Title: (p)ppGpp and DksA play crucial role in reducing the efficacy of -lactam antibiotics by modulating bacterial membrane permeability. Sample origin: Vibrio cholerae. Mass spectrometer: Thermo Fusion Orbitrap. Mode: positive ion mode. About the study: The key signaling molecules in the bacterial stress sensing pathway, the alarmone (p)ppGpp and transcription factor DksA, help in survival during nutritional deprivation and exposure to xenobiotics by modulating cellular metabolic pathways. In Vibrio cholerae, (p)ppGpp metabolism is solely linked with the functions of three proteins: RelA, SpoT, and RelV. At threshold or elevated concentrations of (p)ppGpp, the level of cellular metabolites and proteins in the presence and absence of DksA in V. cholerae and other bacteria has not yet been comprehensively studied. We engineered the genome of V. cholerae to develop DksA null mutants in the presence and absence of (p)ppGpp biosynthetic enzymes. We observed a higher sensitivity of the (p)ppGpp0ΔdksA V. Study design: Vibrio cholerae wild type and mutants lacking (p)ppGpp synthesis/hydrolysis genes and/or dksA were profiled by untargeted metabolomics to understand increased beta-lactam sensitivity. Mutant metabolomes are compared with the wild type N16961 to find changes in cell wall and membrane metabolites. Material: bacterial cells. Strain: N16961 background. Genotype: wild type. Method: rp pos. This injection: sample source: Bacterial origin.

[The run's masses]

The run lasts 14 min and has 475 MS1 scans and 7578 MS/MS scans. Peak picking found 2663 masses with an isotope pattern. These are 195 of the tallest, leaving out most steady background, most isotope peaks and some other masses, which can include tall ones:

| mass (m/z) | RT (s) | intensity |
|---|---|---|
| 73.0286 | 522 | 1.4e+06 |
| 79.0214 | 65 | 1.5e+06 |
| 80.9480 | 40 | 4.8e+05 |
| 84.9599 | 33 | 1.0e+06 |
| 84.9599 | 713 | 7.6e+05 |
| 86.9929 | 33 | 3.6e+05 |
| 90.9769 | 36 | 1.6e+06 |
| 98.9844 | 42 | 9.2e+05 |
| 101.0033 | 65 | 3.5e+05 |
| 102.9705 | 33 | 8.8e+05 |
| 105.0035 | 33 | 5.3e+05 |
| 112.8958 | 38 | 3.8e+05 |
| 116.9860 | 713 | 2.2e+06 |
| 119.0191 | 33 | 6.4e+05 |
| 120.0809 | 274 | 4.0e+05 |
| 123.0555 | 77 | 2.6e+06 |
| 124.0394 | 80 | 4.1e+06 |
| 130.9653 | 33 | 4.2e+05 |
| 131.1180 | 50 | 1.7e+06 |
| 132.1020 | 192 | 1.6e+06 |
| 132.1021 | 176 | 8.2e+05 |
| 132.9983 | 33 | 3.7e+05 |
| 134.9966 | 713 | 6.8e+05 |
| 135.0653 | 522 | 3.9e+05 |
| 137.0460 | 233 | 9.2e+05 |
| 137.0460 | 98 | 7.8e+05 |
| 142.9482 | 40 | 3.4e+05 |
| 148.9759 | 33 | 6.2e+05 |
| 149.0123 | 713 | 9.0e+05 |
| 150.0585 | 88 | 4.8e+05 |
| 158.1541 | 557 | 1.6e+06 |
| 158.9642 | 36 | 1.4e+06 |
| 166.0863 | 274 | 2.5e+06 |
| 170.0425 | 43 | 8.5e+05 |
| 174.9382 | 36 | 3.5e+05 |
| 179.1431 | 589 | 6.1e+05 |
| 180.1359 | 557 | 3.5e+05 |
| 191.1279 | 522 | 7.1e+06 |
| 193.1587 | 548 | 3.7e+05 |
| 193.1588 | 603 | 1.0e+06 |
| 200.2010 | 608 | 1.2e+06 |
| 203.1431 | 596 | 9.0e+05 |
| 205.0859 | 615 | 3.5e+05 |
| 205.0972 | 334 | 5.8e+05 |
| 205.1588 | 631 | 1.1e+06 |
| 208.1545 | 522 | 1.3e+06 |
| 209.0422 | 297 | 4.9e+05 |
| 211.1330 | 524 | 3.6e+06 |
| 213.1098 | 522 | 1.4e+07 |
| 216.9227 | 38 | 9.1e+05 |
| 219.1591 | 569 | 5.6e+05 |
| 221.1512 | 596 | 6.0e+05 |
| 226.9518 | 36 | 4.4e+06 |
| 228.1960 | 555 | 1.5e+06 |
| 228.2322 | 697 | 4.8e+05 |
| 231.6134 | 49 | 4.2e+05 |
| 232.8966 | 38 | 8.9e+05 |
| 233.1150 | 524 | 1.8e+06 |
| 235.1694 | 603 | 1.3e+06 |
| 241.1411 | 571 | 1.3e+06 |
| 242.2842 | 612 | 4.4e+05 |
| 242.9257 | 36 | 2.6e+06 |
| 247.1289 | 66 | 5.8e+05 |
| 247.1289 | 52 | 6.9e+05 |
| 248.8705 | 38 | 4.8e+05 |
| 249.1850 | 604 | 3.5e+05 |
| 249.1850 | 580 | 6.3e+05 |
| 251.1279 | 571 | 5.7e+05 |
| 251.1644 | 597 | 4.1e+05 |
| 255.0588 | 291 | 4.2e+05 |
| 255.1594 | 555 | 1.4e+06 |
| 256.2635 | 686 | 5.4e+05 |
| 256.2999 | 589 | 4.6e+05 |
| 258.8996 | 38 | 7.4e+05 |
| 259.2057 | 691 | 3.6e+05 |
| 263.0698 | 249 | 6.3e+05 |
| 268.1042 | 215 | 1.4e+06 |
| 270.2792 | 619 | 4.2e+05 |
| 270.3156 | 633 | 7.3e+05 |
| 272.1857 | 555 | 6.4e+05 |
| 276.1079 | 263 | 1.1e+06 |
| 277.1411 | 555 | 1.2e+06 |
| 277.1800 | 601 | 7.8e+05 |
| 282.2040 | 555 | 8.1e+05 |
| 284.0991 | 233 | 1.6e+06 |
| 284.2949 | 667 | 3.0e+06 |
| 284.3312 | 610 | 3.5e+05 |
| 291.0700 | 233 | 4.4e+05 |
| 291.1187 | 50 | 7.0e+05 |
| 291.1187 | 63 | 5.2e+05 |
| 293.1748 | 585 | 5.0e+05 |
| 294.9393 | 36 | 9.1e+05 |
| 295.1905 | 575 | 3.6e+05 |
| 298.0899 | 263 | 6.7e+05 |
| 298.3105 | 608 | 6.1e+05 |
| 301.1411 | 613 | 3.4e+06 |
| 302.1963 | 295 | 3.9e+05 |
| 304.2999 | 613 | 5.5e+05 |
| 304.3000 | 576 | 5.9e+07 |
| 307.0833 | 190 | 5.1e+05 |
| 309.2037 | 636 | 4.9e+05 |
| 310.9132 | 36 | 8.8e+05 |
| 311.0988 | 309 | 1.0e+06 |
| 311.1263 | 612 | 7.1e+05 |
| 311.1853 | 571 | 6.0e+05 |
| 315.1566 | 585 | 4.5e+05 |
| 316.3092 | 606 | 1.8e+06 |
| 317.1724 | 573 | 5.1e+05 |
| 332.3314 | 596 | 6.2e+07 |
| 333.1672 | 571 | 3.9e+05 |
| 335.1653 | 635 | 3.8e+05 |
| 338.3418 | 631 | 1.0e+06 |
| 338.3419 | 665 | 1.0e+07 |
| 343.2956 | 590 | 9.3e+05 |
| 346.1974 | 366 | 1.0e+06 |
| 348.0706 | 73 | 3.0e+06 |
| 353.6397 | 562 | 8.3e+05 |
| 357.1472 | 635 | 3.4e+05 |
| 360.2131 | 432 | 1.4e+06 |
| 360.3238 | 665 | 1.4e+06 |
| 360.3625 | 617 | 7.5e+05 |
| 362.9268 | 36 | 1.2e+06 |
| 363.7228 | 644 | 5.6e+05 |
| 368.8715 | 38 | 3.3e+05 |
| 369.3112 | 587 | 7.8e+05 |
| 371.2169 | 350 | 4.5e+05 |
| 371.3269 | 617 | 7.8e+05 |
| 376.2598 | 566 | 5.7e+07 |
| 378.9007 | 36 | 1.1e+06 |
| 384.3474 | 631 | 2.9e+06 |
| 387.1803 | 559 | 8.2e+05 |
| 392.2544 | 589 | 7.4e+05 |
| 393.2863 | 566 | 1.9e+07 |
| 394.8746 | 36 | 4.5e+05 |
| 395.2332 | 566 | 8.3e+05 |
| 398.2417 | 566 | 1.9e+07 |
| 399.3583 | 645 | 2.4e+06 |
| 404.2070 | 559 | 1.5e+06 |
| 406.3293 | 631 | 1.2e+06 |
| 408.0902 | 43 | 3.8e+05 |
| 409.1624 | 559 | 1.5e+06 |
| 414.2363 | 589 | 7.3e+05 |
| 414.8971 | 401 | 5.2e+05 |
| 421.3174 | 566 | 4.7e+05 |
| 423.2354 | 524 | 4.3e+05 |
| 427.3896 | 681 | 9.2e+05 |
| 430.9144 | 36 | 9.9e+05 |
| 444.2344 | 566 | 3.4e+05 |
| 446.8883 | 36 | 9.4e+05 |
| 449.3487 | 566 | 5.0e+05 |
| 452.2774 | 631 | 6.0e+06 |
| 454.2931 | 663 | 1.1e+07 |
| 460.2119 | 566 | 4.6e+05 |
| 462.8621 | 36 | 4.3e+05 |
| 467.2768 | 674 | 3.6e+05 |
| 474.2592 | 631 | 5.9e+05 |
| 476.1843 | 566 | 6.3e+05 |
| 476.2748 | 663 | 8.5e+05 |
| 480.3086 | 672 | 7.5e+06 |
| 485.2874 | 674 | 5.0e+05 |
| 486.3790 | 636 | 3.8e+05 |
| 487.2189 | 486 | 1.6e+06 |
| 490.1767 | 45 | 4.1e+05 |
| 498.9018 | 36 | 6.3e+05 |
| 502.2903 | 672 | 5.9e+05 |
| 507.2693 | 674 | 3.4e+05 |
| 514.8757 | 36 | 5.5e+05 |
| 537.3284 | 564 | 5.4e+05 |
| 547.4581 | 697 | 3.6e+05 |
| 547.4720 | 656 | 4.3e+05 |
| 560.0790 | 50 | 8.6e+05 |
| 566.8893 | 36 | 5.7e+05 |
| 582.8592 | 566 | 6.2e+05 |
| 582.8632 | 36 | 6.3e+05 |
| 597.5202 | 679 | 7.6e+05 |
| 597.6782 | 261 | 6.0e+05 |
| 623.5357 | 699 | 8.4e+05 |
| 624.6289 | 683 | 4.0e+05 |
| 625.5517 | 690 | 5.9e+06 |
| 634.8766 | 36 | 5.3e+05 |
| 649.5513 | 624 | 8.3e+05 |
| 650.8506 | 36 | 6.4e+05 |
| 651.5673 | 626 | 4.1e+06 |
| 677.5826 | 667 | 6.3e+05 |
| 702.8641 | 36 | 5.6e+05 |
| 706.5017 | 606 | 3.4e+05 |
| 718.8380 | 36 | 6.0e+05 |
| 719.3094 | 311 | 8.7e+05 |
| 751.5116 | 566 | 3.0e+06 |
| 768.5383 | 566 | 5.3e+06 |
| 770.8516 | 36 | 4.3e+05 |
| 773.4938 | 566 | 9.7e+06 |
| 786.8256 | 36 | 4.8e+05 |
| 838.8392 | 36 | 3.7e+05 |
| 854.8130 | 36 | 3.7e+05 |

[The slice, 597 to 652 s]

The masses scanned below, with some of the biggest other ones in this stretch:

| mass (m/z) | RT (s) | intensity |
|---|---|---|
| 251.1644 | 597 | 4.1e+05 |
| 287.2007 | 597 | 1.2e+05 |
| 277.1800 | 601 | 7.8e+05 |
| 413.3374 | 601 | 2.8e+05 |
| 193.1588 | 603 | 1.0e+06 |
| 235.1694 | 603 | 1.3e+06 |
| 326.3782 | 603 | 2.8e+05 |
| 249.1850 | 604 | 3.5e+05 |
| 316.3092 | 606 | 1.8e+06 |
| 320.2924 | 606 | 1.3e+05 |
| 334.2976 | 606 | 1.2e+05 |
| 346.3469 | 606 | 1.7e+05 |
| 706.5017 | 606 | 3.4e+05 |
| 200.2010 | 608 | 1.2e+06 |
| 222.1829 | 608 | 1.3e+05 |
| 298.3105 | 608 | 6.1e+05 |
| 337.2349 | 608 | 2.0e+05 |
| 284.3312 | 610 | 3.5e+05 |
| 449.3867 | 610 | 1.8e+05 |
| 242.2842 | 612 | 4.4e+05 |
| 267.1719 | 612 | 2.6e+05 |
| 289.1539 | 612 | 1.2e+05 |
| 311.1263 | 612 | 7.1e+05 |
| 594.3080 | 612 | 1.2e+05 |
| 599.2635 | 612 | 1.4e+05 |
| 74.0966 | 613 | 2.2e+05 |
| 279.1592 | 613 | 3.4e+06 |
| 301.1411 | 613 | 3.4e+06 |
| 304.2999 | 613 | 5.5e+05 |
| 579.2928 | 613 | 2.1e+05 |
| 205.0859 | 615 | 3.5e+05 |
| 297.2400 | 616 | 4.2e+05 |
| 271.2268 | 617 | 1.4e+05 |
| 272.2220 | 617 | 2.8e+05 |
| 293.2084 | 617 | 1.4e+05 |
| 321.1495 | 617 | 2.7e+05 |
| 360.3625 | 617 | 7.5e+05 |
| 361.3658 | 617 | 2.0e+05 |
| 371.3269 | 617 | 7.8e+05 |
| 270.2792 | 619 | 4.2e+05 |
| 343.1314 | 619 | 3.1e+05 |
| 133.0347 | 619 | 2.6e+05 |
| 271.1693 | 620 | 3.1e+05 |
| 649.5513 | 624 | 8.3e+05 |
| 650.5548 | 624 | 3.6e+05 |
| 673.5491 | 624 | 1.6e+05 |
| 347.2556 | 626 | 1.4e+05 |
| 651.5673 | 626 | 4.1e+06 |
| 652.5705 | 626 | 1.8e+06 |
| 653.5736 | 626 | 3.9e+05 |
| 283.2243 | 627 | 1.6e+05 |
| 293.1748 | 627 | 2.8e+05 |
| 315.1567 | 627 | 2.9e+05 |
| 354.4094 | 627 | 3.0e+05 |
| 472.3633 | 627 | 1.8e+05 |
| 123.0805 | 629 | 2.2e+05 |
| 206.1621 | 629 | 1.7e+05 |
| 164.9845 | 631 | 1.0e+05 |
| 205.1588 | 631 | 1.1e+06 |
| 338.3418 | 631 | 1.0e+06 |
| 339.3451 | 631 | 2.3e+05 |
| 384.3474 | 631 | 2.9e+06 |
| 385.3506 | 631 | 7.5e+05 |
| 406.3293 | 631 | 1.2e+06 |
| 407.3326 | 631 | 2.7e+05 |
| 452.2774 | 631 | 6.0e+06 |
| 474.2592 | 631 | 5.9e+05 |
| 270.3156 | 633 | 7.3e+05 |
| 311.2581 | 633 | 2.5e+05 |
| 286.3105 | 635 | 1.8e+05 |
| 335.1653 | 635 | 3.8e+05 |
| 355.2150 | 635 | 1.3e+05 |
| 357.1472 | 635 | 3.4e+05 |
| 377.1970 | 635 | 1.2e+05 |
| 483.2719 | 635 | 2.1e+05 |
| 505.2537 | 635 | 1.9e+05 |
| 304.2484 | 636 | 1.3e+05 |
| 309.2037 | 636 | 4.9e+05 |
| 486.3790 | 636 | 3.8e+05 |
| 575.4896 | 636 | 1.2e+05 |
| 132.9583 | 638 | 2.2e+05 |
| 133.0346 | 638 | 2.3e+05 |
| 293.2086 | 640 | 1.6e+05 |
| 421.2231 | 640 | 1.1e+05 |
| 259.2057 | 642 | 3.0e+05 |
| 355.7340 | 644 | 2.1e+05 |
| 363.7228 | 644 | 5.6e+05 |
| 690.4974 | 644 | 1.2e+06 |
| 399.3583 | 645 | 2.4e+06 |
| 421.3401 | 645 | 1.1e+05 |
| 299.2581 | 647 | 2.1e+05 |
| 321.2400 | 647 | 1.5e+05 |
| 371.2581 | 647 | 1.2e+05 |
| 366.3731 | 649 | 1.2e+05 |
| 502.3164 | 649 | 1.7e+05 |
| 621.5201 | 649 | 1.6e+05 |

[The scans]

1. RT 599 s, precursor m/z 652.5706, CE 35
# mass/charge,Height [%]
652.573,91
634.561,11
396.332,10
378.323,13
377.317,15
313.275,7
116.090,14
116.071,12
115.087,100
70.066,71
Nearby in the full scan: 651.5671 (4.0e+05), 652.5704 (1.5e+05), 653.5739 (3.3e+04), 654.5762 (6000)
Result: Likely formula C39H74N2O5 ([M+H]+, ion C39H75N2O5+). Likely class: Carboxylic acids and derivatives. What was isolated is the M+1 isotope of that ion.

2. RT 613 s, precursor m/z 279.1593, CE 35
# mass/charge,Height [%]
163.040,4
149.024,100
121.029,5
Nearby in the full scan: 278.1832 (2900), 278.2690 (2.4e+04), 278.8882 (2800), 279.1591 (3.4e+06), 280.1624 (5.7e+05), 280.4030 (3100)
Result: Tentatively Dibutyl phthalate, CCCCOC(=O)c1ccccc1C(=O)OCCCC or a related isomer (C16H22O4, [M+H]+). Likely class: Benzene and substituted derivatives.
Peak formulas, by exact mass: 121.029: C7H5O2+; 149.024: C8H5O3+

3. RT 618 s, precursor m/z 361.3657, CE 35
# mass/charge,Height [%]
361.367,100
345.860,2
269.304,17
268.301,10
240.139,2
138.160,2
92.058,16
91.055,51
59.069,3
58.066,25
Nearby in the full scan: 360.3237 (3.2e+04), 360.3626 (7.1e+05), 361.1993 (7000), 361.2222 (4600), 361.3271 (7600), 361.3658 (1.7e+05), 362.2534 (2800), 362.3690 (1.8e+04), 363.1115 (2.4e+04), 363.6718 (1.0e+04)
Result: [M]+ of C25H46N: Cetalkonium, CCCCCCCCCCCCCCCC[N+](C)(C)Cc1ccccc1, or an isomer much like it. Likely class: Benzene and substituted derivatives. What was isolated is the M+1 isotope of that ion.

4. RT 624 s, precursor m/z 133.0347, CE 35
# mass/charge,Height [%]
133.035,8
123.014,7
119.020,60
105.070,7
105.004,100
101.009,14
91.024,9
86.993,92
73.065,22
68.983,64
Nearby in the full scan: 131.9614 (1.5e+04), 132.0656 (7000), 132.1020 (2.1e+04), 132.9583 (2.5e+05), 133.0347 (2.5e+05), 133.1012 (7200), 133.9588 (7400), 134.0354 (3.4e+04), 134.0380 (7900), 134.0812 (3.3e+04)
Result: Reads as magnesium adduct ion (MgC3H9O4+). The spectrum may be mixed.

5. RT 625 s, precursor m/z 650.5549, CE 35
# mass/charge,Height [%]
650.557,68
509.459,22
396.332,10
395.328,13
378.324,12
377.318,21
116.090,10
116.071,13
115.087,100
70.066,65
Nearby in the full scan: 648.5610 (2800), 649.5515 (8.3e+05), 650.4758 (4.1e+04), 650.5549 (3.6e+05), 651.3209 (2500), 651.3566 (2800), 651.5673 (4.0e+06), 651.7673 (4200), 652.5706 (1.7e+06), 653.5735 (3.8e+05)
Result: Tentatively CCCCCCC=CCCCCCCCC(=O)OC(C=CCCCCCCCC)CCCCCCC(=O)NC(CCCN)C(=O)O or a related isomer (C39H72N2O5, [M+H]+). What was isolated is the M+1 isotope of that ion.

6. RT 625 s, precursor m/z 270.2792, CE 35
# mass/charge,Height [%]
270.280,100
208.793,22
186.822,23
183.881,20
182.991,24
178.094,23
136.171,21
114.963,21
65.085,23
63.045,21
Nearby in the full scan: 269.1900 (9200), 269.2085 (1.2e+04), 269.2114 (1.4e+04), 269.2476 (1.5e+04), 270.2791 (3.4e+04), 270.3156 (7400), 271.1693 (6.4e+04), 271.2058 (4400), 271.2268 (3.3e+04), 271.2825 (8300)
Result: Ion formula probably C17H36NO+. A better scan would help confirm this. Much of the strong signal is not assigned to this ion.

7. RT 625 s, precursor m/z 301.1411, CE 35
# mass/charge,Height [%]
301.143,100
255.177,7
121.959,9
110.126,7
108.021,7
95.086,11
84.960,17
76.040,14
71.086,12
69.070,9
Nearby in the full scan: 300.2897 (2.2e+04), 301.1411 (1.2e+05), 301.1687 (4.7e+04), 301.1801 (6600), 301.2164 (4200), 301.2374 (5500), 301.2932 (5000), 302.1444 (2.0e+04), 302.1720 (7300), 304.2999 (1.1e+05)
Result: This mass peaks at the same time as that of scan 2, and the two masses fit one molecule, C16H22O4, as [M+H]+ there and [M+Na]+ here. The ion is then C16H22NaO4+.

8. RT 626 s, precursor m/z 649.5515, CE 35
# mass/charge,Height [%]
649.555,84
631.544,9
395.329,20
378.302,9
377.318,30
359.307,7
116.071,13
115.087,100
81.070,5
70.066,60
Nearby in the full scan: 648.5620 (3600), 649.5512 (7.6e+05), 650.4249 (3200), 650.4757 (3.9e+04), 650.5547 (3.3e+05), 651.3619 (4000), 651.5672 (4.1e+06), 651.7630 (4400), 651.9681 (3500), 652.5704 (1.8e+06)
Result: Tentatively CCCCCCC=CCCCCCCCC(=O)OC(C=CCCCCCCCC)CCCCCCC(=O)NC(CCCN)C(=O)O or a related isomer (C39H72N2O5, [M+H]+). Likely class: Carboxylic acids and derivatives.
Candidates for C39H72N2O5 [M+H]+, with the chance of each: CCCCCCC=CCCCCCCCC(=O)OC(C=CCCCCCCCC)CCCCCCC(=O)NC(CCCN)C(=O)O (28%); none of these (72%)
Peak formulas, by exact mass: 70.066: C4H8N+; 81.070: C6H9+; 115.087: C5H11N2O+; 116.071: C5H10NO2+; 359.307: C23H39N2O+; 377.318: C23H41N2O2+; 378.302: C23H40NO3+; 395.329: C23H43N2O3+; 631.544: C39H71N2O4+; 649.555: C39H73N2O5+ precursor

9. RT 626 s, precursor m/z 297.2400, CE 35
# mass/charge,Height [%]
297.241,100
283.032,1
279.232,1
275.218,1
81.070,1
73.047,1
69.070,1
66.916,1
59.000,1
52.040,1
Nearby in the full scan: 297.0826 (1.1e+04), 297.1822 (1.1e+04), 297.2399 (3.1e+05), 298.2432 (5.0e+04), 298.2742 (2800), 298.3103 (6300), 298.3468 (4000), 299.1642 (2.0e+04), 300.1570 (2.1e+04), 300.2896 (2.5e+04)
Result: Ion formula C16H34NaO3+; adduct and structure open. Another ion of the same compound would help confirm this.

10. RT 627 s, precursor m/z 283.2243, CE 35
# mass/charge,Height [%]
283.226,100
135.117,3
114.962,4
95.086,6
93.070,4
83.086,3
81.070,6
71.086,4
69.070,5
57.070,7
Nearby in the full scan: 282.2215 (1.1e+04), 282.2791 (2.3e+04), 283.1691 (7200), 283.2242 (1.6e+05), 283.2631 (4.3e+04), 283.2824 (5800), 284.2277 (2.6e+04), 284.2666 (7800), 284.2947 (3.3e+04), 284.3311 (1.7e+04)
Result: Ion formula probably C15H32NaO3+.
Peak formulas, by exact mass: 57.070: C4H9+; 69.070: C5H9+; 71.086: C5H11+; 81.070: C6H9+; 83.086: C6H11+; 93.070: C7H9+; 95.086: C7H11+; 135.117: C10H15+; 283.226: C15H32NaO3+ precursor

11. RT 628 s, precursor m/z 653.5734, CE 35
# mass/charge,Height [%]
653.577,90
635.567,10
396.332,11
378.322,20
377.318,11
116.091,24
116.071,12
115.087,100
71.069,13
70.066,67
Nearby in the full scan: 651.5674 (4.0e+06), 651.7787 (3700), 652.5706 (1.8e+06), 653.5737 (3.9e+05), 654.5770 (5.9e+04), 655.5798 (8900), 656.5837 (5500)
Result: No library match. No confident formula. Low-mass fragments fit 116.071 C5H10NO2+, 115.087 C5H11N2O+, 70.066 C4H8N+.

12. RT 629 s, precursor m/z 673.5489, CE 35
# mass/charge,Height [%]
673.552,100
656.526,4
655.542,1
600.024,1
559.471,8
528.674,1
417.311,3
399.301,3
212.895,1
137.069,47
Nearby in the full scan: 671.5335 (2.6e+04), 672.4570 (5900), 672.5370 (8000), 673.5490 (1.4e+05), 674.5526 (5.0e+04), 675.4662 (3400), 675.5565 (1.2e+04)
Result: Likely formula C39H74N2O5 ([M+Na]+, ion C39H74N2NaO5+). Likely class: Carboxylic acids and derivatives.
Candidates for C39H74N2O5 [M+Na]+, with the chance of each: CCCCCCCCC=CCCCCCCCC(=O)OC(CCCCCCCC)CCCCCCC(=O)NC(CCCN)C(=O)O (18%); CCCCCCCCC=CCCCCCCCC(=O)OC(CCCCCCC)CCCCCCCC(=O)NC(CCCN)C(=O)O (in silico) (3%); none of these (79%)
Peak formulas, by exact mass: 137.069: C5H10N2NaO+; 399.301: C23H40N2NaO2+; 417.311: C23H42N2NaO3+; 559.471: C34H64NaO4+; 656.526: C39H71NNaO5+; 673.552: C39H74N2NaO5+ precursor

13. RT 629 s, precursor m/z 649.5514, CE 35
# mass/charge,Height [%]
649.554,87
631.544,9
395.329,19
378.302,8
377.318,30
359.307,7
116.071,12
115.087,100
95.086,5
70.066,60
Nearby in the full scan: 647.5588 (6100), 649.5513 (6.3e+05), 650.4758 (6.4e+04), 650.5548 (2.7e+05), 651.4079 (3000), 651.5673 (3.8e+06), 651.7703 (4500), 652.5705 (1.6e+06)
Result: Tentatively CCCCCCC=CCCCCCCCC(=O)OC(C=CCCCCCCCC)CCCCCCC(=O)NC(CCCN)C(=O)O or a related isomer (C39H72N2O5, [M+H]+). Likely class: Carboxylic acids and derivatives.
Candidates for C39H72N2O5 [M+H]+, with the chance of each: CCCCCCC=CCCCCCCCC(=O)OC(C=CCCCCCCCC)CCCCCCC(=O)NC(CCCN)C(=O)O (28%); none of these (72%)
Peak formulas, by exact mass: 70.066: C4H8N+; 95.086: C7H11+; 115.087: C5H11N2O+; 116.071: C5H10NO2+; 359.307: C23H39N2O+; 377.318: C23H41N2O2+; 378.302: C23H40NO3+; 395.329: C23H43N2O3+; 631.544: C39H71N2O4+; 649.554: C39H73N2O5+ precursor

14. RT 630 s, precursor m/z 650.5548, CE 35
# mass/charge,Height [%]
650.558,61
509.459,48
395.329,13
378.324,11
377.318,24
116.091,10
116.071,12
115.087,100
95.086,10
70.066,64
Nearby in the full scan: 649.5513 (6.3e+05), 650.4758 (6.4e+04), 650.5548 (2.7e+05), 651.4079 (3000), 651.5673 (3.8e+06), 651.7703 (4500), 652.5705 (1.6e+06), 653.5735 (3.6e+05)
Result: Tentatively CCCCCCC=CCCCCCCCC(=O)OC(C=CCCCCCCCC)CCCCCCC(=O)NC(CCCN)C(=O)O or a related isomer (C39H72N2O5, [M+H]+). What was isolated is the M+1 isotope of that ion.

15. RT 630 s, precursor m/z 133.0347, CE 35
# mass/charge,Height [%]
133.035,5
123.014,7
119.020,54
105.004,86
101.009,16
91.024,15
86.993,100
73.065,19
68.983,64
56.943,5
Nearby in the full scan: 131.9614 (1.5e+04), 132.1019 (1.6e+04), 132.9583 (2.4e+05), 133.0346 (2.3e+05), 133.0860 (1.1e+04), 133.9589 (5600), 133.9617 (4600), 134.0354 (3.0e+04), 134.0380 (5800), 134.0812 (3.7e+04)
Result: Reads as magnesium adduct ion (MgC3H9O4+). The spectrum may be mixed.

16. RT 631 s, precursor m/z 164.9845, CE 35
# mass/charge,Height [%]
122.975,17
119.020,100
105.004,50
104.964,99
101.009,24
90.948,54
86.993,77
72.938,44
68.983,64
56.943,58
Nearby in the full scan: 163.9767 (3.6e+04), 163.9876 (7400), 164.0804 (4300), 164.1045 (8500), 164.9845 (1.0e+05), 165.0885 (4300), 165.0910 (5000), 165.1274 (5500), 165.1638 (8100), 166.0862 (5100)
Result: Likely inorganic or metal-containing ion.

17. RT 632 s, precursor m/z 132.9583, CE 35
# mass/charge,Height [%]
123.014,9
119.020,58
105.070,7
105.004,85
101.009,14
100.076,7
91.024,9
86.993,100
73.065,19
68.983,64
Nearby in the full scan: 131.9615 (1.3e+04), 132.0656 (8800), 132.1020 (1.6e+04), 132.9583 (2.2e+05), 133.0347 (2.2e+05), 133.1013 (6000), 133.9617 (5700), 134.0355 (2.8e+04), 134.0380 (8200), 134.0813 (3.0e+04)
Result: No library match. No confident formula. The spectrum may be mixed.

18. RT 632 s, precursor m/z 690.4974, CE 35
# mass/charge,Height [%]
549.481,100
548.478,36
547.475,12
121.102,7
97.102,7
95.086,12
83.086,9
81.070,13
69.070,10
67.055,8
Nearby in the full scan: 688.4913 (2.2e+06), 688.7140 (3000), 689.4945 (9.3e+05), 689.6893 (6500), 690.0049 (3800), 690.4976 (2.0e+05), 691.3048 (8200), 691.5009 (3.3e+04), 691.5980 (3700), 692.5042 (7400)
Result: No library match. No confident formula. Neutral losses: C2H8NO4P to 549.481. Low-mass fragments fit 121.102 C9H13+, 97.102 C7H13+, 95.086 C7H11+, 83.086 C6H11+, 81.070 C6H9+, 69.070 C5H9+, 67.055 C5H7+.

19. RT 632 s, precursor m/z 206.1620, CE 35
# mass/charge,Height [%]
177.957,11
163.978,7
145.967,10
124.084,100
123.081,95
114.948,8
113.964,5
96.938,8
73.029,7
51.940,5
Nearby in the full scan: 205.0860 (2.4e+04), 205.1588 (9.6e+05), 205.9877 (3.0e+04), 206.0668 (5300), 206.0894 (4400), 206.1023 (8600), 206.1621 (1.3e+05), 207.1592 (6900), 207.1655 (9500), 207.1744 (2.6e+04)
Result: Ion formula C14H21O+; adduct and structure open. What was isolated is the M+1 isotope of that ion.

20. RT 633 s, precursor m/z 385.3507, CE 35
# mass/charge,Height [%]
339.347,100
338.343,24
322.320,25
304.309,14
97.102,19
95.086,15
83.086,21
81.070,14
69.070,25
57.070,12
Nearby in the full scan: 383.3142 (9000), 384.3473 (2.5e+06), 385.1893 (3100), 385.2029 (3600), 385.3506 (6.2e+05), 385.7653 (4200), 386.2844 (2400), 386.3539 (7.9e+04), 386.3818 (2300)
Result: Likely formula C23H45NO3 ([M+H]+, ion C23H46NO3+). What was isolated is the M+1 isotope of that ion.

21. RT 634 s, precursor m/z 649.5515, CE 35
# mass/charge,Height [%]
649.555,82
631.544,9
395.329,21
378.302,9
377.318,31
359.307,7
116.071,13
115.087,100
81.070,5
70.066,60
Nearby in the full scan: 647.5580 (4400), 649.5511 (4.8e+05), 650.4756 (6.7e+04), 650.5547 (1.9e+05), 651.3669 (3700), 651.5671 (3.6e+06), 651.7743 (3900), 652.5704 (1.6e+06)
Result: Tentatively CCCCCCC=CCCCCCCCC(=O)OC(C=CCCCCCCCC)CCCCCCC(=O)NC(CCCN)C(=O)O or a related isomer (C39H72N2O5, [M+H]+). Likely class: Carboxylic acids and derivatives.
Candidates for C39H72N2O5 [M+H]+, with the chance of each: CCCCCCC=CCCCCCCCC(=O)OC(C=CCCCCCCCC)CCCCCCC(=O)NC(CCCN)C(=O)O (28%); none of these (72%)
Peak formulas, by exact mass: 70.066: C4H8N+; 81.070: C6H9+; 115.087: C5H11N2O+; 116.071: C5H10NO2+; 359.307: C23H39N2O+; 377.318: C23H41N2O2+; 378.302: C23H40NO3+; 395.329: C23H43N2O3+; 631.544: C39H71N2O4+; 649.555: C39H73N2O5+ precursor

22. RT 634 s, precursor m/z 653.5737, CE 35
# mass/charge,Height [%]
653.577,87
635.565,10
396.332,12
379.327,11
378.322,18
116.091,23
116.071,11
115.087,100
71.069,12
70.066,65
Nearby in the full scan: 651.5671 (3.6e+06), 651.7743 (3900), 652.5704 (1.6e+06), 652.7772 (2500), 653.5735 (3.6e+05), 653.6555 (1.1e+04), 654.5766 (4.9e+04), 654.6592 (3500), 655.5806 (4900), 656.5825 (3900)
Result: Ion formula probably C39H75N2O5+. What was isolated is the M+2 isotope of that ion.

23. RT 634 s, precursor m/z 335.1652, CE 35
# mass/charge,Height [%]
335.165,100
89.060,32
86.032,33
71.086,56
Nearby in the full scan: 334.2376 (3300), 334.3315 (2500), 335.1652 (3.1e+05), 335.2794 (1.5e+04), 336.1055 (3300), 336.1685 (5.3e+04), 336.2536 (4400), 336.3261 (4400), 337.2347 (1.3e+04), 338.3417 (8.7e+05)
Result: Ion formula probably C17H28NaO3S+.
Candidates for C17H28O3S [M+Na]+, with the chance of each: 4-undecylbenzenesulfonic acid, CCCCCCCCCCCc1ccc(S(=O)(=O)O)cc1 (47%); none of these (53%)
Peak formulas, by exact mass: 71.086: C5H11+; 335.165: C17H28NaO3S+ precursor

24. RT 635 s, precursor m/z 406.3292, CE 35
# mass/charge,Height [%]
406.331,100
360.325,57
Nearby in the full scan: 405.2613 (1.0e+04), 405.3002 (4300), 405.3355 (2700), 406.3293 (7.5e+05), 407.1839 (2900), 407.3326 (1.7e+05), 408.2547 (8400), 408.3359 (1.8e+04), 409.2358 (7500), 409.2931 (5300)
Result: Ion formula C23H45NNaO3+; adduct and structure open. A better scan would help confirm this.
Candidates for C23H45NO3 [M+Na]+, with the chance of each: Serinolamide A, CCCCCCCCCCCCCC=CCCC(=O)N(C)C(CO)COC (14%); 11-(dodecanoylamino)undecanoic acid, CCCCCCCCCCCC(=O)NCCCCCCCCCCC(=O)O (3%); none of these (83%)
Peak formulas, by exact mass: 360.325: C22H43NNaO+; 406.331: C23H45NNaO3+ precursor

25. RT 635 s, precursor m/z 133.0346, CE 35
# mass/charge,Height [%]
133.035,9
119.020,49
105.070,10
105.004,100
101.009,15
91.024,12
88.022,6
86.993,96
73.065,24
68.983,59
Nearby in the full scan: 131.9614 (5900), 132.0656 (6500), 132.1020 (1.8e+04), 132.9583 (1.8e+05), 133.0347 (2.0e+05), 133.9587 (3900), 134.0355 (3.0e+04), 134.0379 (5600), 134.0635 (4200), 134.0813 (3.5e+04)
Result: Reads as magnesium adduct ion (MgC3H9O4+).

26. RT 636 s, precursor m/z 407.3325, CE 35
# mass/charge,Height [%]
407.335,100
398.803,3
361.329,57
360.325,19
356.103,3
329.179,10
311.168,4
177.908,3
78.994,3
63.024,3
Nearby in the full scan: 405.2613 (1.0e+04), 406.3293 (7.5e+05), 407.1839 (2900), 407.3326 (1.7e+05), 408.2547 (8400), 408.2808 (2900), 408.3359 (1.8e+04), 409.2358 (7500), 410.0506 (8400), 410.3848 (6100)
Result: Ion formula probably C23H45NNaO3+. What was isolated is the M+1 isotope of that ion.

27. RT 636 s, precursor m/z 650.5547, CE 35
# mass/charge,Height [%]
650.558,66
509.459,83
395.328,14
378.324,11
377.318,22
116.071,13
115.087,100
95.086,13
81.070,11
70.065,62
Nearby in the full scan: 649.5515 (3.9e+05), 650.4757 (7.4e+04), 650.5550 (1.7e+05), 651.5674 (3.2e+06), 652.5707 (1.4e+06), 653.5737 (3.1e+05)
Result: Tentatively CCCCCCC=CCCCCCCCC(=O)OC(C=CCCCCCCCC)CCCCCCC(=O)NC(CCCN)C(=O)O or a related isomer (C39H72N2O5, [M+H]+). What was isolated is the M+1 isotope of that ion.

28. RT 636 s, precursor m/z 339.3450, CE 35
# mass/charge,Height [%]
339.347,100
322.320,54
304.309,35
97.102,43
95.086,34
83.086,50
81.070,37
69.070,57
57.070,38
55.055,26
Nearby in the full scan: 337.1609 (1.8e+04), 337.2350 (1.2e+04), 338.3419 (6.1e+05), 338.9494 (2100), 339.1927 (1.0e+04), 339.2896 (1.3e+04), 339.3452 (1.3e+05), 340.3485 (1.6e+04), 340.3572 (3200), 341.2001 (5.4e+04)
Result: Tentatively the lipid FA 22:1 amide (C22H43NO, [M+H]+). What was isolated is the M+1 isotope of that ion.

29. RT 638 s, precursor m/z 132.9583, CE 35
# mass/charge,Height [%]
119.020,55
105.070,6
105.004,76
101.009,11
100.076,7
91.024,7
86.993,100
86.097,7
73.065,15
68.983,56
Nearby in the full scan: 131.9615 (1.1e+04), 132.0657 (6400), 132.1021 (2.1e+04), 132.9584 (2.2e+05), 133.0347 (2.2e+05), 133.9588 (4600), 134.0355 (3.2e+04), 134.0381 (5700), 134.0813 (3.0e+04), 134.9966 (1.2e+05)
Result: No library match. No confident formula. The spectrum may be mixed.

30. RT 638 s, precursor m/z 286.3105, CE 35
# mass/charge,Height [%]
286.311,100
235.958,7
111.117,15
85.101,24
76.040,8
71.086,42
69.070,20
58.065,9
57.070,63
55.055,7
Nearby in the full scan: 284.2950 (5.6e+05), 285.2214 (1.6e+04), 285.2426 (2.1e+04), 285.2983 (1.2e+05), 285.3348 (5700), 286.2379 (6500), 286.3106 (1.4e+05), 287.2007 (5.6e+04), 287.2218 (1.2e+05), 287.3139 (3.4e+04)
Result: Ion formula C18H40NO+; adduct and structure open. A better scan would help confirm this.
Peak formulas, by exact mass: 55.055: C4H7+; 57.070: C4H9+; 58.065: C3H8N+; 69.070: C5H9+; 71.086: C5H11+; 85.101: C6H13+; 111.117: C8H15+; 286.311: C18H40NO+ precursor

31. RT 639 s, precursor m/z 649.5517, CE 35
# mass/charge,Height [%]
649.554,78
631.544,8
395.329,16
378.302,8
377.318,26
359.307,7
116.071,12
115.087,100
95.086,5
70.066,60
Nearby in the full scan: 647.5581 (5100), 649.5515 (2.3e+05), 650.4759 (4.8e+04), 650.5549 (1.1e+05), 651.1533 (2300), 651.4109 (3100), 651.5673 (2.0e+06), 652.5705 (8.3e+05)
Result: Tentatively CCCCCCC=CCCCCCCCC(=O)OC(C=CCCCCCCCC)CCCCCCC(=O)NC(CCCN)C(=O)O or a related isomer (C39H72N2O5, [M+H]+). Likely class: Carboxylic acids and derivatives.
Candidates for C39H72N2O5 [M+H]+, with the chance of each: CCCCCCC=CCCCCCCCC(=O)OC(C=CCCCCCCCC)CCCCCCC(=O)NC(CCCN)C(=O)O (28%); none of these (72%)
Peak formulas, by exact mass: 70.066: C4H8N+; 95.086: C7H11+; 115.087: C5H11N2O+; 116.071: C5H10NO2+; 359.307: C23H39N2O+; 377.318: C23H41N2O2+; 378.302: C23H40NO3+; 395.329: C23H43N2O3+; 631.544: C39H71N2O4+; 649.554: C39H73N2O5+ precursor

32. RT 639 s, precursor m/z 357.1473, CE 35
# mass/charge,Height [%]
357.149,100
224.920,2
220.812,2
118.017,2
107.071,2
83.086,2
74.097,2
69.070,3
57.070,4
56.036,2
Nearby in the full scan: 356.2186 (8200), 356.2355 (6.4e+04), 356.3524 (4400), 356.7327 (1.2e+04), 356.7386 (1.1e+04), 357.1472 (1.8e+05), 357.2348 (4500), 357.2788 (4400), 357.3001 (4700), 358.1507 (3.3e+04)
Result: Ion formula probably C24H21O3+. Possibly formed in the source.
Peak formulas, by exact mass: 57.070: C4H9+; 69.070: C5H9+; 83.086: C6H11+; 107.071: C4H11O3+; 357.149: C24H21O3+ precursor

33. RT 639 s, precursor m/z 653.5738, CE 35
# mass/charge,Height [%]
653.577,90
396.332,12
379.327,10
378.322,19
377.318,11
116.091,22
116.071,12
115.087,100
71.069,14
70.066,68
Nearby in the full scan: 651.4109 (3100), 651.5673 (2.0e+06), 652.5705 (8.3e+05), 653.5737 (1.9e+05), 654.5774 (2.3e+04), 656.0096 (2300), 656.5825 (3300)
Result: Ion formula probably C39H75N2O5+. What was isolated is the M+2 isotope of that ion.

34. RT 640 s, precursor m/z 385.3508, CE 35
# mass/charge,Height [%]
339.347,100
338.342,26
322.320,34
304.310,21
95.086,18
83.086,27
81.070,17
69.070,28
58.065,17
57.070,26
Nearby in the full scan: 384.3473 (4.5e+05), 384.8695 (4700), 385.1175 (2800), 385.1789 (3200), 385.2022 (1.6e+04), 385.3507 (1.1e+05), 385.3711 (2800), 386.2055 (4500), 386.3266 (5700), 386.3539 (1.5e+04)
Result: Likely formula C23H45NO3 ([M+H]+, ion C23H46NO3+). What was isolated is the M+1 isotope of that ion.

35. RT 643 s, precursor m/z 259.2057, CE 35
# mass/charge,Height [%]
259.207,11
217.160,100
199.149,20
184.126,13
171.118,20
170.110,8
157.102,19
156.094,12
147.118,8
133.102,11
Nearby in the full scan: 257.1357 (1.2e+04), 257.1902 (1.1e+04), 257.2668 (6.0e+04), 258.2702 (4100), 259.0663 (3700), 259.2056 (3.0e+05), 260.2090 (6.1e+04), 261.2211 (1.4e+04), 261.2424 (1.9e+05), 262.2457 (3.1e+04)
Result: Ion formula probably C18H27O+.
Peak formulas, by exact mass: 133.102: C10H13+; 147.118: C11H15+; 156.094: C12H12+•; 157.102: C12H13+; 171.118: C13H15+; 184.126: C14H16+•; 199.149: C15H19+; 217.160: C15H21O+; 259.207: C18H27O+ precursor

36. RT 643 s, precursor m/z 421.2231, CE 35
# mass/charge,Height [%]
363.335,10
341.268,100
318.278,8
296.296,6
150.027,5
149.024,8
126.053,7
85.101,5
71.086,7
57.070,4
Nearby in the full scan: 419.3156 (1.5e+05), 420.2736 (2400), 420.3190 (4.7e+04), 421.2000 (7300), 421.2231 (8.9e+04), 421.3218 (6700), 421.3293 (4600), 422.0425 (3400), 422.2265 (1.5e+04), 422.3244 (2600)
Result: Tentatively 2-[2-(2-dodecoxyethoxy)ethoxy]ethyl hydrogen sulfate, CCCCCCCCCCCCOCCOCCOCCOS(=O)(=O)O or a related isomer (C18H38O7S, [M+Na]+). Likely class: Organic sulfuric acids and derivatives.
Peak formulas, by exact mass: 57.070: C4H9+; 71.086: C5H11+; 85.101: C6H13+; 341.268: C18H38NaO4+

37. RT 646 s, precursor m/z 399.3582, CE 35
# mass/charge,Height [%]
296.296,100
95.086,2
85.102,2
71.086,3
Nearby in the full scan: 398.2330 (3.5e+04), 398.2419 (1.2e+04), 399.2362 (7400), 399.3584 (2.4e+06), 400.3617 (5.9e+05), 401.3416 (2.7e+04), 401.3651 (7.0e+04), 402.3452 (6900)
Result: [M+H]+ of C23H46N2O3; probably pendecamaine, CCCCCCCCCCCCCCCC(=O)NCCC[N+](C)(C)CC(=O)[O-] or a near isomer. Likely class: Carboxylic acids and derivatives.
Peak formulas, by exact mass: 296.296: C19H38NO+

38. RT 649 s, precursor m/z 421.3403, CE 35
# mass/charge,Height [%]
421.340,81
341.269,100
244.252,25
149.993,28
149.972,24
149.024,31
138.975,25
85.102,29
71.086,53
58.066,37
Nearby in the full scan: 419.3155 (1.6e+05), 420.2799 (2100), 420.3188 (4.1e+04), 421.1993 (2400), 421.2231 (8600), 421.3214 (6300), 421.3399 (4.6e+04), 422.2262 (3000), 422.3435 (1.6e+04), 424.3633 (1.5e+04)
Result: Elutes with scan 37, and the two masses fit one molecule, C23H46N2O3, as [M+H]+ there and [M+Na]+ here. That would make the ion C23H46N2NaO3+.

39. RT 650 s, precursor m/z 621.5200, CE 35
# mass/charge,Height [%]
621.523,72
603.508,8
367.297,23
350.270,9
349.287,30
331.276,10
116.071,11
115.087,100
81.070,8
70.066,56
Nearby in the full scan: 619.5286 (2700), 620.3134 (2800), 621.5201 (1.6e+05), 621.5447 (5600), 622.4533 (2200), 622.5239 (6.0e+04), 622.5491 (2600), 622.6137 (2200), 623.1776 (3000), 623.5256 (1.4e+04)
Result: Likely formula C37H68N2O5 ([M+H]+, ion C37H69N2O5+).
Candidates for C37H68N2O5 [M+H]+, with the chance of each: CCCCCCC=CCCCCCCCC(=O)OC(C=CCCCCCC)CCCCCCC(=O)NC(CCCN)C(=O)O (49%); none of these (51%)
Peak formulas, by exact mass: 70.066: C4H8N+; 81.070: C6H9+; 115.087: C5H11N2O+; 116.071: C5H10NO2+; 331.276: C21H35N2O+; 349.287: C21H37N2O2+; 350.270: C21H36NO3+; 367.297: C21H39N2O3+; 621.523: C37H69N2O5+ precursor

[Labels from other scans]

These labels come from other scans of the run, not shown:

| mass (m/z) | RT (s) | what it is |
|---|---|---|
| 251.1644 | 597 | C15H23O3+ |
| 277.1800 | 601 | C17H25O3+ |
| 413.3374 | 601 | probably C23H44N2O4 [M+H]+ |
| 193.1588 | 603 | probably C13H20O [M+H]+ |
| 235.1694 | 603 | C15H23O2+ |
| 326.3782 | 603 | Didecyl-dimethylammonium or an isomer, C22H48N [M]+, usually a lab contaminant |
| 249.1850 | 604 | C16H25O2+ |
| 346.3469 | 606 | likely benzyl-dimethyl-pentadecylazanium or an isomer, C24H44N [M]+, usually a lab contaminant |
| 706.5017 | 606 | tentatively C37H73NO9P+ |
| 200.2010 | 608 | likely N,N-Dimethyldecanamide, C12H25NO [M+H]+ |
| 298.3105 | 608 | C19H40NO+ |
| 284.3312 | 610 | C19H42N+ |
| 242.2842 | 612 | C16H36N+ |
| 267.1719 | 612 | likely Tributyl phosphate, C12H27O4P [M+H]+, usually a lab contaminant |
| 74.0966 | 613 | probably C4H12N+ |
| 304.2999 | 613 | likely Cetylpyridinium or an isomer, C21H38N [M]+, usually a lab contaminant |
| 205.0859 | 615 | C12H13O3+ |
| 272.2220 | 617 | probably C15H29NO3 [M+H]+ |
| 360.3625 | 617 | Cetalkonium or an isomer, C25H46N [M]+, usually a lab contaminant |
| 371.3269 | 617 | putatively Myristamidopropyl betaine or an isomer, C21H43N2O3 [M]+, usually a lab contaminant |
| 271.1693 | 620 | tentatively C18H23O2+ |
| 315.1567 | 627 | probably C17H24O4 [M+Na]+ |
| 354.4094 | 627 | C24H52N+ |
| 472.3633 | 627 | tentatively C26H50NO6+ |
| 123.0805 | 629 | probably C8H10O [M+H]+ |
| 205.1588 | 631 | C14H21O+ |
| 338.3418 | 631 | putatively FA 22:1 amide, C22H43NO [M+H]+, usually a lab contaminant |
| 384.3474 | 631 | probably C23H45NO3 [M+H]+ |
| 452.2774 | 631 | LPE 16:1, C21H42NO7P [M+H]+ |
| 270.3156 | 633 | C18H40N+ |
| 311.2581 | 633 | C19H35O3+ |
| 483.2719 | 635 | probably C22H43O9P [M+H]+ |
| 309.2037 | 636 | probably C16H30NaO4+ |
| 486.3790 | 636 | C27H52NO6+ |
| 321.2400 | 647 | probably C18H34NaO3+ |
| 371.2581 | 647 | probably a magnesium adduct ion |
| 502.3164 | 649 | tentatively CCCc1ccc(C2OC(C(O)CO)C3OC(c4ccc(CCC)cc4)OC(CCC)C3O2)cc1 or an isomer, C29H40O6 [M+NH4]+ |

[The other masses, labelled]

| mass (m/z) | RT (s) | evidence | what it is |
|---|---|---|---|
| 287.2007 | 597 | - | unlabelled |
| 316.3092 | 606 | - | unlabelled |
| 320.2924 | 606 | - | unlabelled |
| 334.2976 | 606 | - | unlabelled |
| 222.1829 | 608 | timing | probably [M+Na]+ of the molecule that gives 200.2010 (likely N,N-Dimethyldecanamide) |
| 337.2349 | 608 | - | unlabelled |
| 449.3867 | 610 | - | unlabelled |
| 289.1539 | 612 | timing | probably [M+Na]+ of the molecule that gives 267.1719 (likely Tributyl phosphate), usually a lab contaminant |
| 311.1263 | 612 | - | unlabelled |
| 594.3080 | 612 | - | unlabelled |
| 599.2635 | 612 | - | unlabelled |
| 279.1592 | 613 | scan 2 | tentatively Dibutyl phthalate or an isomer, C16H22O4 [M+H]+, usually a lab contaminant |
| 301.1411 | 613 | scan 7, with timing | probably [M+Na]+ of the molecule that gives 279.1592 (tentatively Dibutyl phthalate or an isomer), usually a lab contaminant |
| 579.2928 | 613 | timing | probably [2M+Na]+ of the molecule that gives 279.1592 (tentatively Dibutyl phthalate or an isomer), usually a lab contaminant |
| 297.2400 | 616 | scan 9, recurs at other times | probably C16H34NaO3+ (perhaps background, or a peak's tail) |
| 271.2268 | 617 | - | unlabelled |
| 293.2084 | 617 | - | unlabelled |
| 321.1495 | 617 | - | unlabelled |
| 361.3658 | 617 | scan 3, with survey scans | probably an isotope peak of 360.3625 |
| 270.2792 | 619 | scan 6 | tentatively C17H36NO+ (the spectrum may be mixed) |
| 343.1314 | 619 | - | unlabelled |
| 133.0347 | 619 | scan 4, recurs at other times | probably a magnesium adduct ion (perhaps background, or a peak's tail) |
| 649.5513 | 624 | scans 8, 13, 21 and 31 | tentatively CCCCCCC=CCCCCCCCC(=O)OC(C=CCCCCCCCC)CCCCCCC(=O)NC(CCCN)C(=O)O or an isomer, C39H72N2O5 [M+H]+ |
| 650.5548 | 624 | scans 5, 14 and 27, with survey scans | probably an isotope peak of 649.5513 |
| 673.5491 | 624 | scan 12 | probably C39H74N2O5 [M+Na]+ |
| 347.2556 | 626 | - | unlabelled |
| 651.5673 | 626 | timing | probably [M+H]+ of the molecule that gives 673.5491 (C39H74N2O5) |
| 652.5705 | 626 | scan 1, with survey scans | probably an isotope peak of 651.5673 |
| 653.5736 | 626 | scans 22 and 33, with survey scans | probably an isotope peak of 651.5673 |
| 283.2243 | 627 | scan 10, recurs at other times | tentatively C15H32NaO3+ (perhaps background, or a peak's tail) |
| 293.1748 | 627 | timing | probably [M+H]+ of the molecule that gives 315.1567 (C17H24O4) |
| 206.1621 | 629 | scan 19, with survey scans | probably an isotope peak of 205.1588 |
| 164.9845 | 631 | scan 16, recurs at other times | probably an inorganic or metal-containing ion (perhaps background, or a peak's tail) |
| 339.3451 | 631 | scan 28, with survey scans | probably an isotope peak of 338.3418 |
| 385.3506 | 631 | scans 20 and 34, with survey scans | probably an isotope peak of 384.3474 |
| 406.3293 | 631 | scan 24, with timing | probably [M+Na]+ of the molecule that gives 384.3474 (C23H45NO3) |
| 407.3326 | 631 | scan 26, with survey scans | probably an isotope peak of 406.3293 |
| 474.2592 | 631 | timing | probably [M+Na]+ of the molecule that gives 452.2774 (LPE 16:1) |
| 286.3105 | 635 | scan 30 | probably C18H40NO+ |
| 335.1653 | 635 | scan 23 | tentatively C17H28NaO3S+ |
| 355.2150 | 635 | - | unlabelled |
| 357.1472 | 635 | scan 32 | tentatively C24H21O3+ |
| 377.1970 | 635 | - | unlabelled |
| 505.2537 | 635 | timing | probably [M+Na]+ of the molecule that gives 483.2719 (C22H43O9P) |
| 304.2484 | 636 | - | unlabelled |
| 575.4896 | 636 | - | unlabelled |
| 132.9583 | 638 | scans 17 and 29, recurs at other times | unlabelled (perhaps background, or a peak's tail) |
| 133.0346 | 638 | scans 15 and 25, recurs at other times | probably a magnesium adduct ion (perhaps background, or a peak's tail) |
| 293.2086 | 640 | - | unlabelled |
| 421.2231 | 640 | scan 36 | tentatively 2-[2-(2-dodecoxyethoxy)ethoxy]ethyl hydrogen sulfate or an isomer, C18H38O7S [M+Na]+, usually a lab contaminant |
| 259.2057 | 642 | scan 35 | tentatively C18H27O+ |
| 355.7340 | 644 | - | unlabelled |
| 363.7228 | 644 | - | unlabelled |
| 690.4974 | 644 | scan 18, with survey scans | probably an isotope peak of 688.4916 |
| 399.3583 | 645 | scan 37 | likely pendecamaine or an isomer, C23H46N2O3 [M+H]+, usually a lab contaminant |
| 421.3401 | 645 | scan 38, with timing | probably [M+Na]+ of the molecule that gives 399.3583 (likely pendecamaine or an isomer), usually a lab contaminant |
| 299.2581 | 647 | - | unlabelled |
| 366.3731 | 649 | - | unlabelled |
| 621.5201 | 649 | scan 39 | probably C37H68N2O5 [M+H]+ |

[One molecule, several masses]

- At 608 s, 2 masses probably come from one molecule, likely N,N-Dimethyldecanamide (C12H25NO): 200.2010 [M+H]+ and 222.1829 [M+Na]+.
- At 612 s, 2 masses probably come from one molecule, likely Tributyl phosphate (C12H27O4P), usually a lab contaminant: 267.1719 [M+H]+ and 289.1539 [M+Na]+.
- At 613 s, 3 masses probably come from one molecule, tentatively Dibutyl phthalate or an isomer (C16H22O4), usually a lab contaminant: 279.1592 [M+H]+, 301.1411 [M+Na]+ and 579.2928 [2M+Na]+.
- At 624 s, 2 masses probably come from one molecule, C39H74N2O5: 673.5491 [M+Na]+ and 651.5673 [M+H]+.
- At 627 s, 2 masses probably come from one molecule, C17H24O4: 315.1567 [M+Na]+ and 293.1748 [M+H]+.
- At 631 s, 2 masses probably come from one molecule, LPE 16:1 (C21H42NO7P): 452.2774 [M+H]+ and 474.2592 [M+Na]+.
- At 631 s, 2 masses probably come from one molecule, C23H45NO3: 384.3474 [M+H]+ and 406.3293 [M+Na]+.
- At 635 s, 2 masses probably come from one molecule, C22H43O9P: 483.2719 [M+H]+ and 505.2537 [M+Na]+.
- At 645 s, 2 masses probably come from one molecule, likely pendecamaine or an isomer (C23H46N2O3), usually a lab contaminant: 399.3583 [M+H]+ and 421.3401 [M+Na]+.